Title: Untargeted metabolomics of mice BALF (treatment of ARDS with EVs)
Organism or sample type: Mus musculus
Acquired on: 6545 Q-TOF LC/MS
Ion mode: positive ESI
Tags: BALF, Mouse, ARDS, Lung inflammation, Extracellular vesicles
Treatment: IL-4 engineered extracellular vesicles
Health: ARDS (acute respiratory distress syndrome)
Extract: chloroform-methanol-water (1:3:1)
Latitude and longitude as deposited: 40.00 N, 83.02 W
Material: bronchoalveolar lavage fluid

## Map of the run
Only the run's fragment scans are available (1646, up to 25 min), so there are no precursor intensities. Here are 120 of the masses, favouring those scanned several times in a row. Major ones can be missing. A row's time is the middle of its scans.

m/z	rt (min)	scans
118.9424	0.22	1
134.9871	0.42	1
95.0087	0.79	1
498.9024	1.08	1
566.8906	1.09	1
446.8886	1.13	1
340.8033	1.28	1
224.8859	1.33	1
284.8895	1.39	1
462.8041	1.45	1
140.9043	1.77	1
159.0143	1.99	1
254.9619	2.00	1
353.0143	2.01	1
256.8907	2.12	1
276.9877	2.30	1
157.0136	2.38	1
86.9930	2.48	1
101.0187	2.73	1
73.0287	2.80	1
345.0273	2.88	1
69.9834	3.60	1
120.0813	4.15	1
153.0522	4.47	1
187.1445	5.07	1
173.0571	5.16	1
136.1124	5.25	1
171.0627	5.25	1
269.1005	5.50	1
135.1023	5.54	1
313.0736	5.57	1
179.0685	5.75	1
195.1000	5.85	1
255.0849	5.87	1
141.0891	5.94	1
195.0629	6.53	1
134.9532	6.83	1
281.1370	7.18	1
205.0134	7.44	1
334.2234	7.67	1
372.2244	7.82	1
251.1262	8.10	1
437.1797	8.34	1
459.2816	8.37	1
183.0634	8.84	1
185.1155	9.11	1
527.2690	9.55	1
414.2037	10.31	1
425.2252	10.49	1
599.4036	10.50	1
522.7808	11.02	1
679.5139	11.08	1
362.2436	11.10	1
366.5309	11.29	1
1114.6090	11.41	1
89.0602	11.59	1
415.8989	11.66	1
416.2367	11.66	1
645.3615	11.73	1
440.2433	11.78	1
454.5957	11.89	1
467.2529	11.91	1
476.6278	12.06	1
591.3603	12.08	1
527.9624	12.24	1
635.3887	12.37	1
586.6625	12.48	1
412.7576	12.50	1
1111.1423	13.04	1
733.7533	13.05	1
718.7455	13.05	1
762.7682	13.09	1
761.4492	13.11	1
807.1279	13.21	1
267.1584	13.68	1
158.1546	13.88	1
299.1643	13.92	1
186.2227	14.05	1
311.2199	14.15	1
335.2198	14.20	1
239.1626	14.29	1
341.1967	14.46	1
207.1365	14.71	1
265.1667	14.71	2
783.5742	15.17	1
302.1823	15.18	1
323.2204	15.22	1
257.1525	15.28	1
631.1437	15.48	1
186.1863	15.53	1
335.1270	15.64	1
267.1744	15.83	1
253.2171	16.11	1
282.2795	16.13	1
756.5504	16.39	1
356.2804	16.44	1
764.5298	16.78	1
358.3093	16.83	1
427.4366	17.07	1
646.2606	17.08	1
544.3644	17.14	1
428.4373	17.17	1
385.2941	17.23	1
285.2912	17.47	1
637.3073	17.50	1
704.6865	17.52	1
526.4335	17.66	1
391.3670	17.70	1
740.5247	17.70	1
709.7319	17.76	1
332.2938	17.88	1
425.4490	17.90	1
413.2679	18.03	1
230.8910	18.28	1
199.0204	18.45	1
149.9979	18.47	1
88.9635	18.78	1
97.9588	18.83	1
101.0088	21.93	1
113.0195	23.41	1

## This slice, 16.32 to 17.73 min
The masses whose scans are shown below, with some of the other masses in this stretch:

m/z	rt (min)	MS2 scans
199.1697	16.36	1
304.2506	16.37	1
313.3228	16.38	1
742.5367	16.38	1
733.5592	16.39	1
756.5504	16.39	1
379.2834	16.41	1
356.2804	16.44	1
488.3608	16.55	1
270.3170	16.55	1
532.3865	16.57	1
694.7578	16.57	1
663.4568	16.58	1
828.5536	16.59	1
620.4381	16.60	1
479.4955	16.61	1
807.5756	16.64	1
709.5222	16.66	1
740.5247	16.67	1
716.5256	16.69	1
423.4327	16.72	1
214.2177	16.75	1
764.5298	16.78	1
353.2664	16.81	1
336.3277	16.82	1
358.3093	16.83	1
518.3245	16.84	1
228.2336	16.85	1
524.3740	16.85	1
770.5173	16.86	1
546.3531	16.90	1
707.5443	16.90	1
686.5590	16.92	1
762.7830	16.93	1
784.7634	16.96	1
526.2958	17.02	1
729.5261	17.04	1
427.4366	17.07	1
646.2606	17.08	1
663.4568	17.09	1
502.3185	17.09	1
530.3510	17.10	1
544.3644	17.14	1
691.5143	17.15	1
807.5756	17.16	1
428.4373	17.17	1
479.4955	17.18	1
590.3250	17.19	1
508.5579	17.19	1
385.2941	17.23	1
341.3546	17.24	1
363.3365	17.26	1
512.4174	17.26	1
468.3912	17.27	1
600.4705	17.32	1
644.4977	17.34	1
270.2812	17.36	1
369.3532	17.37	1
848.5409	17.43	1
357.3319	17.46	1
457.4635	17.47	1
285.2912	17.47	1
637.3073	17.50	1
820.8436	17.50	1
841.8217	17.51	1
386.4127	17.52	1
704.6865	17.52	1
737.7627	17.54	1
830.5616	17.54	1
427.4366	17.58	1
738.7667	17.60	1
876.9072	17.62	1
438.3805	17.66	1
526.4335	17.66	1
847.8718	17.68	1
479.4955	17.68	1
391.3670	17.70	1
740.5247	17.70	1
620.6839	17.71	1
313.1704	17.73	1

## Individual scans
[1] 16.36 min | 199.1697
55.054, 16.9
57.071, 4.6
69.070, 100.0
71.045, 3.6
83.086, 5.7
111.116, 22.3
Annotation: Ion formula C12H23O2+; adduct and structure open.
Peaks: 55.054: C4H7+; 57.071: C4H9+; 69.070: C5H9+; 83.086: C6H11+; 111.116: C8H15+ (loss of C4H8O2)
Possible structures for C12H24O3 [M+H-H2O]+ (probability): CC(C)C(=O)OCC(C)(C)C(O)C(C)C 0.11; other 0.89

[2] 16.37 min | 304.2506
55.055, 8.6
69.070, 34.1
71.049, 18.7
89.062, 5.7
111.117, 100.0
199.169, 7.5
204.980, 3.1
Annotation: Likely 2,2,4-Trimethyl-1,3-pentadienol diisobutyrate, CC(C)C(=O)OCC(C)(C)C(OC(=O)C(C)C)C(C)C (C16H30O4, [M+NH4]+). Class: Carboxylic acids and derivatives.
Peaks: 55.055: C4H7+; 69.070: C5H9+; 71.049: C4H7O+ (*C(=O)C(C)C); 111.117: C8H15+; 199.169: C12H23O2+
Possible structures for C16H30O4 [M+NH4]+ (probability): 2,2,4-Trimethyl-1,3-pentadienol diisobutyrate, CC(C)C(=O)OCC(C)(C)C(OC(=O)C(C)C)C(C)C 0.86; (3-butanoyloxy-2,2,4-trimethylpentyl) butanoate, CCCC(=O)OCC(C)(C)C(OC(=O)CCC)C(C)C 0.04; other 0.10

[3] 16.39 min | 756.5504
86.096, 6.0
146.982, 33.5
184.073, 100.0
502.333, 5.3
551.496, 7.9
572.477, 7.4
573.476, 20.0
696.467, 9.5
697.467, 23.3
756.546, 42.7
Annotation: Likely formula C42H78NO8P ([M+H]+, ion C42H79NO8P+). Class: Glycerophospholipids.
Peaks: 86.096: C5H12N+; 184.073: C5H15NO4P+; 502.333: C26H49NO6P+; 572.477: C33H67NO4P+; 756.546: C42H79NO8P+ precursor

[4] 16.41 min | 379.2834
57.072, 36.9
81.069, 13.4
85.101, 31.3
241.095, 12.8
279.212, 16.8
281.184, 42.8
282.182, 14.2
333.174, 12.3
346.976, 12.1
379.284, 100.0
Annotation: Ion formula C21H40NaO4+; adduct and structure open. This ion alone may not settle the call.

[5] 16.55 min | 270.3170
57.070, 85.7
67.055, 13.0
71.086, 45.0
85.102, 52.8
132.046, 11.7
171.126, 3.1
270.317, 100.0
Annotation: Ion formula C18H40N+; adduct and structure open. Class: Organonitrogen compounds.
Peaks: 57.070: C4H9+; 71.086: C5H11+; 85.102: C6H13+; 270.317: C18H40N+ precursor

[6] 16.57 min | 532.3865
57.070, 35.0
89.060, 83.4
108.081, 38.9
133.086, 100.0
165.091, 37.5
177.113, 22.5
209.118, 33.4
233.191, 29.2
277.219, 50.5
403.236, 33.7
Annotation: Ion formula C28H54NO8+; adduct and structure open. Class: Benzene and substituted derivatives.
Peaks: 57.070: C4H9+; 165.091: C10H13O2+; 209.118: C12H17O3+; 233.191: C16H25O+

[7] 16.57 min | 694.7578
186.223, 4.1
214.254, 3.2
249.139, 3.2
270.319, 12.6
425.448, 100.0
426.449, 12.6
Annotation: Formula candidates: C45H96N3O+ 0.17. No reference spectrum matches.

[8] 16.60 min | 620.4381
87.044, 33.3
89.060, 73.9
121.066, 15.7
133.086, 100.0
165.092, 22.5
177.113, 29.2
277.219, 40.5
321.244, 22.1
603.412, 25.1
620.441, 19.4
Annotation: Likely formula C32H58O10 ([M+NH4]+, ion C32H62NO10+).
Peaks: 87.044: C4H7O2+; 89.060: C4H9O2+; 121.066: C8H9O+; 133.086: C6H13O3+; 165.092: C10H13O2+; 177.113: C8H17O4+; 321.244: C20H33O3+; 603.412: C32H59O10+ (loss of NH3); 620.441: C32H62NO10+ precursor
Possible structures for C32H58O10 [M+NH4]+ (probability): Igepal CA, CC(C)(C)CC(C)(C)c1ccc(OCCOCCOCCOCCOCCOCCOCCOCCOCCO)cc1 0.48; CCCCCCCCc1ccc(OCCOCCOCCOCCOCCOCCOCCOCCOCCO)cc1 0.10; other 0.42

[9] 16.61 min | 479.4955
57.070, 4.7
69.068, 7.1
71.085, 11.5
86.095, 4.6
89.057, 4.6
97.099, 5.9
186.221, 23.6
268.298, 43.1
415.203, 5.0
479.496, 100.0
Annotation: No formula scored well. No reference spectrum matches.

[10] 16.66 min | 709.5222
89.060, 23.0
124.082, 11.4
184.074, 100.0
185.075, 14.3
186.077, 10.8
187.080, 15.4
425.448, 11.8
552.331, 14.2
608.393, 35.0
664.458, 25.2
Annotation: No formula scored well. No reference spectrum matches.

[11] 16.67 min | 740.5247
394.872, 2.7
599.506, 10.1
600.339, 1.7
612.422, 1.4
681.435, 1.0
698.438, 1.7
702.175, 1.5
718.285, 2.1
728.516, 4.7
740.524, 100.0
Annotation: Level 3: PE 36:4 | C41H74NO8P | [M+H]+. Sum composition; the individual chains are not resolved.
Peaks: 599.506: C39H67O4+; 740.524: C41H75NO8P+ precursor

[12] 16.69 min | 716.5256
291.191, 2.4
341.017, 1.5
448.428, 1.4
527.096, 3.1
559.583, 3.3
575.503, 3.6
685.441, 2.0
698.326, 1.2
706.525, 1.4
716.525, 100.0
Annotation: Level 3: PE 34:2 | C39H74NO8P | [M+H]+.
Peaks: 575.503: C37H67O4+; 716.525: C39H75NO8P+ precursor

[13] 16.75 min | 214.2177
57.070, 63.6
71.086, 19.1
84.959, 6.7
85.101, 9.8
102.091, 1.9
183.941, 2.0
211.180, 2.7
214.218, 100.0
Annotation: Ion formula C13H28NO+; adduct and structure open.
Peaks: 57.070: C4H9+; 71.086: C5H11+; 85.101: C6H13+; 214.218: C13H28NO+ precursor

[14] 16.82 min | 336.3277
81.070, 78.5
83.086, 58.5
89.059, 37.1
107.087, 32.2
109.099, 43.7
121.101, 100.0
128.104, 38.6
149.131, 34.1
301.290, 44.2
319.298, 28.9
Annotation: Ion formula C22H42NO+; adduct and structure open.
Peaks: 81.070: C6H9+; 83.086: C6H11+; 121.101: C9H13+; 301.290: C22H37+ (loss of H2O + NH3); 319.298: C22H39O+ (loss of NH3)

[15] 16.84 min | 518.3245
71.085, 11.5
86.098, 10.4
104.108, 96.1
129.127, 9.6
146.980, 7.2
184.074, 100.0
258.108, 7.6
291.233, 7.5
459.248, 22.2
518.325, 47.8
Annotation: Ion formula C24H50NNaO7P+; adduct and structure open. Class: Glycerophospholipids.
Peaks: 71.085: C5H11+; 104.108: C5H14NO+; 129.127: C8H17O+; 459.248: C21H41NaO7P+ (loss of C3H9N); 518.325: C24H50NNaO7P+ precursor

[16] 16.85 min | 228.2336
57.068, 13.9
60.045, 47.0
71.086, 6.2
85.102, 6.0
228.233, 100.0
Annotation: Likely formula C14H29NO ([M+H]+, ion C14H30NO+).
Peaks: 60.045: C2H6NO+; 71.086: C5H11+; 228.233: C14H30NO+ precursor
Possible structures for C14H29NO [M+H]+ (probability): N-dodecylacetamide, CCCCCCCCCCCCNC(C)=O 0.48; other 0.52

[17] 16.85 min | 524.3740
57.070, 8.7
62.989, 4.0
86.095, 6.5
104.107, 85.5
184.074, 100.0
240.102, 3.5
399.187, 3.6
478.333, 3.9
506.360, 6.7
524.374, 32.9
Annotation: Fragments are those of a lysophosphatidylcholine. Mass fits LPC 18:0, C26H54NO7P, as [M+H]+.
Peaks: 57.070: C4H9+; 86.095: C5H12N+; 104.107: C5H14NO+; 184.074: C5H15NO4P+; 506.360: C26H53NO6P+ (loss of H2O); 524.374: C26H55NO7P+ precursor

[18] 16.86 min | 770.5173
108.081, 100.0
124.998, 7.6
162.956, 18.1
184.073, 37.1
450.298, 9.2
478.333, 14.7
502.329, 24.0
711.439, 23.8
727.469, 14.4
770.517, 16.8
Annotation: Precursor loses C3H9N to 711.439. No formula scored well. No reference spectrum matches.

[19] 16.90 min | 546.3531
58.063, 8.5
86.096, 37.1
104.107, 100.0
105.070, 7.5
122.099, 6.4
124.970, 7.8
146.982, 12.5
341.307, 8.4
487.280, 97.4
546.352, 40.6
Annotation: Comes out with scan 17, and the two masses fit one molecule, C26H54NO7P, as [M+H]+ there and [M+Na]+ here. Tentative: LPC 18:0 (C26H54NO7P, [M+Na]+). (lysophosphatidylcholine).
Peaks: 86.096: C5H12N+; 104.107: C5H14NO+; 146.982: C2H5NaO4P+; 341.307: C21H41O3+; 487.280: C23H45NaO7P+ (loss of C3H9N); 546.352: C26H54NNaO7P+ precursor

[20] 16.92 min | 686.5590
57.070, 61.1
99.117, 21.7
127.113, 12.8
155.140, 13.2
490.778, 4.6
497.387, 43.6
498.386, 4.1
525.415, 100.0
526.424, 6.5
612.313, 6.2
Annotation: Likely formula C39H72O8 ([M+NH4]+, ion C39H76NO8+).
Peaks: 57.070: C4H9+; 99.117: C7H15+; 127.113: C8H15O+; 497.387: C29H53O6+; 525.415: C31H57O6+
Possible structures for C39H72O8 [M+NH4]+ (probability): CCCCCCCCCC(=O)OCC(COC(=O)C(CC)CCCC)(COC(=O)C(CC)CCCC)COC(=O)C(CC)CCCC (in silico) 0.13; other 0.87

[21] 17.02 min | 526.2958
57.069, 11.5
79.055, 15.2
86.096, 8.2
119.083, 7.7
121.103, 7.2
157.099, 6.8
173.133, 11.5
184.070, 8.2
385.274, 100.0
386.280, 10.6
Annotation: Ion formula C27H45NO7P+; adduct and structure open. Class: Glycerophospholipids.
Peaks: 79.055: C6H7+; 86.096: C5H12N+; 173.133: C13H17+; 385.274: C25H37O3+

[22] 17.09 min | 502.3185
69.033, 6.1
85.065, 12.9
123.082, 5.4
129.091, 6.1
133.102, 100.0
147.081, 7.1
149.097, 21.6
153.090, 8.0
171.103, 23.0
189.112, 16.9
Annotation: Level 3: C29H40O6 | [M+NH4]+ | CCCc1ccc(C2OC(C(O)CO)C3OC(c4ccc(CCC)cc4)OC(CCC)C3O2)cc1 or isomer. Class: Benzenoids > Benzene and substituted derivatives.
Peaks: 85.065: C5H9O+; 133.102: C10H13+; 147.081: C10H11O+; 149.097: C10H13O+; 153.090: C9H13O2+; 171.103: C9H15O3+; 189.112: C9H17O4+

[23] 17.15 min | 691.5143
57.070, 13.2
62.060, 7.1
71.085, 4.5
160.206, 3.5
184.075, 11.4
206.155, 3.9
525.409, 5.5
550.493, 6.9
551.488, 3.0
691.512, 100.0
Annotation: Precursor loses C2H8NO4P to 550.493. No formula scored well. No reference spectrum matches.

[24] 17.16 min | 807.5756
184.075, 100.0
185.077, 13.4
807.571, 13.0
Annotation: Likely the lipid PC 38:6 (C46H80NO8P, [M+H]+). The selected precursor is its M+1 isotope peak.

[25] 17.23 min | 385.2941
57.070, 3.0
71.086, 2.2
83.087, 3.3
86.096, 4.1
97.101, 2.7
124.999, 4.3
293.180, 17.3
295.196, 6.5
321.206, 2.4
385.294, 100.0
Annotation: No formula scored well. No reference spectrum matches.

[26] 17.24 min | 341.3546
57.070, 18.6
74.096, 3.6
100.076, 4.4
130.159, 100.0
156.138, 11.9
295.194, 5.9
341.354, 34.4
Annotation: Likely formula C21H44N2O ([M+H]+, ion C21H45N2O+). Class: Organic carbonic acids and derivatives.
Peaks: 57.070: C4H9+; 100.076: C5H10NO+; 130.159: C8H20N+; 156.138: C9H18NO+; 341.354: C21H45N2O+ precursor
Possible structures for C21H44N2O [M+H]+ (probability): 1,1-dibutyl-3-dodecylurea, CCCCCCCCCCCCNC(=O)N(CCCC)CCCC 0.48; other 0.52

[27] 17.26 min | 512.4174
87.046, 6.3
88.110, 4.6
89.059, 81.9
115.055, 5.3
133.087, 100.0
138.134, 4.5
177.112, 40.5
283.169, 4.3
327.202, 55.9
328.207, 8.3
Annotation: Likely formula C26H54O8 ([M+NH4]+, ion C26H58NO8+). Class: Organooxygen compounds.
Peaks: 89.059: C4H9O2+; 115.055: C9H7+; 133.087: C6H13O3+; 177.112: C8H17O4+; 327.202: C14H31O8+

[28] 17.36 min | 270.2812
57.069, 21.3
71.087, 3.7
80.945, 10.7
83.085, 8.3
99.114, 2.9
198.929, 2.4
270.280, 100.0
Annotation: Ion formula C17H36NO+; adduct and structure open. This scan alone may not settle the call.

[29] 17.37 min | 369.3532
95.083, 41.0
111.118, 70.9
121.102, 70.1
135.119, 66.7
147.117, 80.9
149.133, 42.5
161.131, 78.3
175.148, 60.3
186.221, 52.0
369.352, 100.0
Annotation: Ion formula C27H45+; adduct and structure open. Class: Steroids and steroid derivatives.
Peaks: 111.118: C8H15+; 121.102: C9H13+; 147.117: C11H15+; 149.133: C11H17+; 161.131: C12H17+; 175.148: C13H19+; 369.352: C27H45+ precursor
Possible structures (probability): Cholesterol, CC(C)CCCC(C)C1CCC2C3CC=C4CC(O)CCC4(C)C3CCC12C as [M+H-H2O]+ 0.07; 5alpha-cholest-7-en-3beta-ol, CC(C)CCCC(C)C1CCC2C3=CCC4CC(O)CCC4(C)C3CCC21C as [M+H-H2O]+ 0.07; CC(C)CCCC(C)C1CCC2C3C(O)CC4=CCCCC4(C)C3CCC12C as [M+H-H2O]+ 0.04; CC(C)=CCCC(C)C1CCC2C3CC=C4CCCCC4(C)C3CCC12C as [M+H]+ 0.04; other 0.78

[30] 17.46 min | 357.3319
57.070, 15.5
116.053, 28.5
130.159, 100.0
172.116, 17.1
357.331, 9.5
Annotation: Likely formula C21H44N2S ([M+H]+, ion C21H45N2S+). Class: Thioureas.
Peaks: 57.070: C4H9+; 116.053: C5H10NS+; 130.159: C8H20N+; 172.116: C9H18NS+; 357.331: C21H45N2S+ precursor
Possible structures for C21H44N2S [M+H]+ (probability): CCCCCCCCCCCCNC(=S)N(CCCC)CCCC (in silico) 0.22; other 0.78

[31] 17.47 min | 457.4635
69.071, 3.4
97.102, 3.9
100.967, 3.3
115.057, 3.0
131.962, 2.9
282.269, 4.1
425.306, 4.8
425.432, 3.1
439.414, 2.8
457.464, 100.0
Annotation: No formula scored well. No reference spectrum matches.

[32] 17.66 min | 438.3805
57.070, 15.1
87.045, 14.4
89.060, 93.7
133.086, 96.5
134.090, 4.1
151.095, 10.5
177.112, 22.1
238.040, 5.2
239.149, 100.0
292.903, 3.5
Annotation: Likely formula C23H48O6 ([M+NH4]+, ion C23H52NO6+). Class: Organooxygen compounds.
Peaks: 57.070: C4H9+; 87.045: C4H7O2+; 239.149: C10H23O6+
Possible structures for C23H48O6 [M+NH4]+ (probability): 2-[2-[2-[2-(2-tridecoxyethoxy)ethoxy]ethoxy]ethoxy]ethanol, CCCCCCCCCCCCCOCCOCCOCCOCCOCCO 0.22; CCCCCCCCCCCC(C)OCCOCCOCCOCCOCCO (in silico) 0.05; other 0.73

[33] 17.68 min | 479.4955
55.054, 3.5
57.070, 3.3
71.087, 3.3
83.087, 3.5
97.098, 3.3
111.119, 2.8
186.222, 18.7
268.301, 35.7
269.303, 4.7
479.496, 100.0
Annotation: Likely formula C31H62N2O ([M+H]+, ion C31H63N2O+).
Peaks: 55.054: C4H7+; 57.070: C4H9+; 83.087: C6H11+; 186.222: C12H28N+; 268.301: C18H38N+; 479.496: C31H63N2O+ precursor
Possible structures for C31H62N2O [M+H]+ (probability): CCCCCCCCC=CCCCCCCCCNC(=O)NCCCCCCCCCCCC (in silico) 0.18; other 0.82

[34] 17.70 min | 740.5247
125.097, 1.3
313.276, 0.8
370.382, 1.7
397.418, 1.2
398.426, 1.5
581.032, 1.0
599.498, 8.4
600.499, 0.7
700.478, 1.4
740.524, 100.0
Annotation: Fragments are those of a phosphatidylethanolamine. Mass fits PE 36:4, C41H74NO8P, as [M+H]+.
Peaks: 125.097: C8H13O+; 740.524: C41H75NO8P+ precursor

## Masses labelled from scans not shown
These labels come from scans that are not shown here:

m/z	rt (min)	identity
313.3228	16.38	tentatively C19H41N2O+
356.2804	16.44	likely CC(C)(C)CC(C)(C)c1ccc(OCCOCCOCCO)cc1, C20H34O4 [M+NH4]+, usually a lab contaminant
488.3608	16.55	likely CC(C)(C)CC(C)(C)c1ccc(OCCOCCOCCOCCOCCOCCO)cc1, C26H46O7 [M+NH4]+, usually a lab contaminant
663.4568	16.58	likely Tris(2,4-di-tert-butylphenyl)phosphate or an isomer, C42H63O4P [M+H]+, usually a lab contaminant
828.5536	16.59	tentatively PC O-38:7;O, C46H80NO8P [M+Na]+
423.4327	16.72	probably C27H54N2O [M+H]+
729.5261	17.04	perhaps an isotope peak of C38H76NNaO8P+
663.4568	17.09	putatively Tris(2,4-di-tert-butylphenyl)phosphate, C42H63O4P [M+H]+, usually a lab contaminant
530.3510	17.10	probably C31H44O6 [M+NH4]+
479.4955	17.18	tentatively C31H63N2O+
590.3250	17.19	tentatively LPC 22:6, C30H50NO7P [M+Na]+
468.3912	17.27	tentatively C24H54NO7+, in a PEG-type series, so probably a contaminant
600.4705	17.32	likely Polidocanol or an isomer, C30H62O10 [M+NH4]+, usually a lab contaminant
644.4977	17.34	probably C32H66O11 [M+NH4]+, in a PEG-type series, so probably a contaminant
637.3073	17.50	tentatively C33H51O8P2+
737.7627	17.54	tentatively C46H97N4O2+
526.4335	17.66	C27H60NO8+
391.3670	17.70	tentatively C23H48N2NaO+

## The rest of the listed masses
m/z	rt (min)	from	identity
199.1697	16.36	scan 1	C12H23O2+
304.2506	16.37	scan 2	likely 2,2,4-Trimethyl-1,3-pentadienol diisobutyrate, C16H30O4 [M+NH4]+, usually a lab contaminant
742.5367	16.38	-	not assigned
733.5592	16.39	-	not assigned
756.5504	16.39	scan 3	probably C42H78NO8P [M+H]+
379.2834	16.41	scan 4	probably C21H40NaO4+
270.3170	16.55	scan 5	C18H40N+
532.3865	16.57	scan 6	C28H54NO8+, in a PEG-type series, so probably a contaminant
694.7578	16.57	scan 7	not assigned
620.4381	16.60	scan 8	probably C32H58O10 [M+NH4]+
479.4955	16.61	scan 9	not assigned
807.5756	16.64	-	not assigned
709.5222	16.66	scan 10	not assigned
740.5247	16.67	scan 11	PE 36:4, C41H74NO8P [M+H]+
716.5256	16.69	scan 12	PE 34:2, C39H74NO8P [M+H]+
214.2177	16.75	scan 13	C13H28NO+
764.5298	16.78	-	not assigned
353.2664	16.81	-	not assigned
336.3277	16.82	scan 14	C22H42NO+
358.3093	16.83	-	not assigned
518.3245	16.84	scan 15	C24H50NNaO7P+
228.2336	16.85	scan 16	probably C14H29NO [M+H]+
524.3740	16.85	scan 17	LPC 18:0, C26H54NO7P [M+H]+
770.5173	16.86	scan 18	not assigned
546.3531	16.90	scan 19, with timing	probably [M+Na]+ of the molecule that gives 524.3740 (LPC 18:0)
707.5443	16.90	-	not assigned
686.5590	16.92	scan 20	probably C39H72O8 [M+NH4]+
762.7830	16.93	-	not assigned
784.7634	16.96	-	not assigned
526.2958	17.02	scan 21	C27H45NO7P+
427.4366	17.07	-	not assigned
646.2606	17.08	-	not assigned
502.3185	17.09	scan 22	tentatively CCCc1ccc(C2OC(C(O)CO)C3OC(c4ccc(CCC)cc4)OC(CCC)C3O2)cc1 or an isomer, C29H40O6 [M+NH4]+
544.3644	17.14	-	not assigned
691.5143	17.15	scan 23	not assigned
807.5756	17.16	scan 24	perhaps an isotope peak of C46H81NO8P+
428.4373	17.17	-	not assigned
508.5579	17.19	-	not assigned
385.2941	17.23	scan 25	not assigned
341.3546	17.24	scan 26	probably C21H44N2O [M+H]+
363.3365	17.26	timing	probably [M+Na]+ of the molecule that gives 341.3546 (C21H44N2O)
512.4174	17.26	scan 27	probably C26H54O8 [M+NH4]+, in a PEG-type series, so probably a contaminant
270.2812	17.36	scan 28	probably C17H36NO+
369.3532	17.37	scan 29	C27H45+
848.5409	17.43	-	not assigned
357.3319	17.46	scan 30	probably C21H44N2S [M+H]+
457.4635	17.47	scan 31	not assigned
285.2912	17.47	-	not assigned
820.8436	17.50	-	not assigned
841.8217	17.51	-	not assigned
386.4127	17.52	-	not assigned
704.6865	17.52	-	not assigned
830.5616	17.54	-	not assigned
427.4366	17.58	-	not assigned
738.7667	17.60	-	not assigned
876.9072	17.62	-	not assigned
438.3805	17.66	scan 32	probably C23H48O6 [M+NH4]+
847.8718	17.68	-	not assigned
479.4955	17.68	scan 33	probably C31H62N2O [M+H]+
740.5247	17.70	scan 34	PE 36:4, C41H74NO8P [M+H]+
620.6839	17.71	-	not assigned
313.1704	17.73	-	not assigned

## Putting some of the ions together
- At 16.85 min, 2 masses probably come from one molecule, LPC 18:0 (C26H54NO7P): 524.3740 [M+H]+ and 546.3531 [M+Na]+.
- At 17.24 min, 2 masses probably come from one molecule, C21H44N2O: 341.3546 [M+H]+ and 363.3365 [M+Na]+.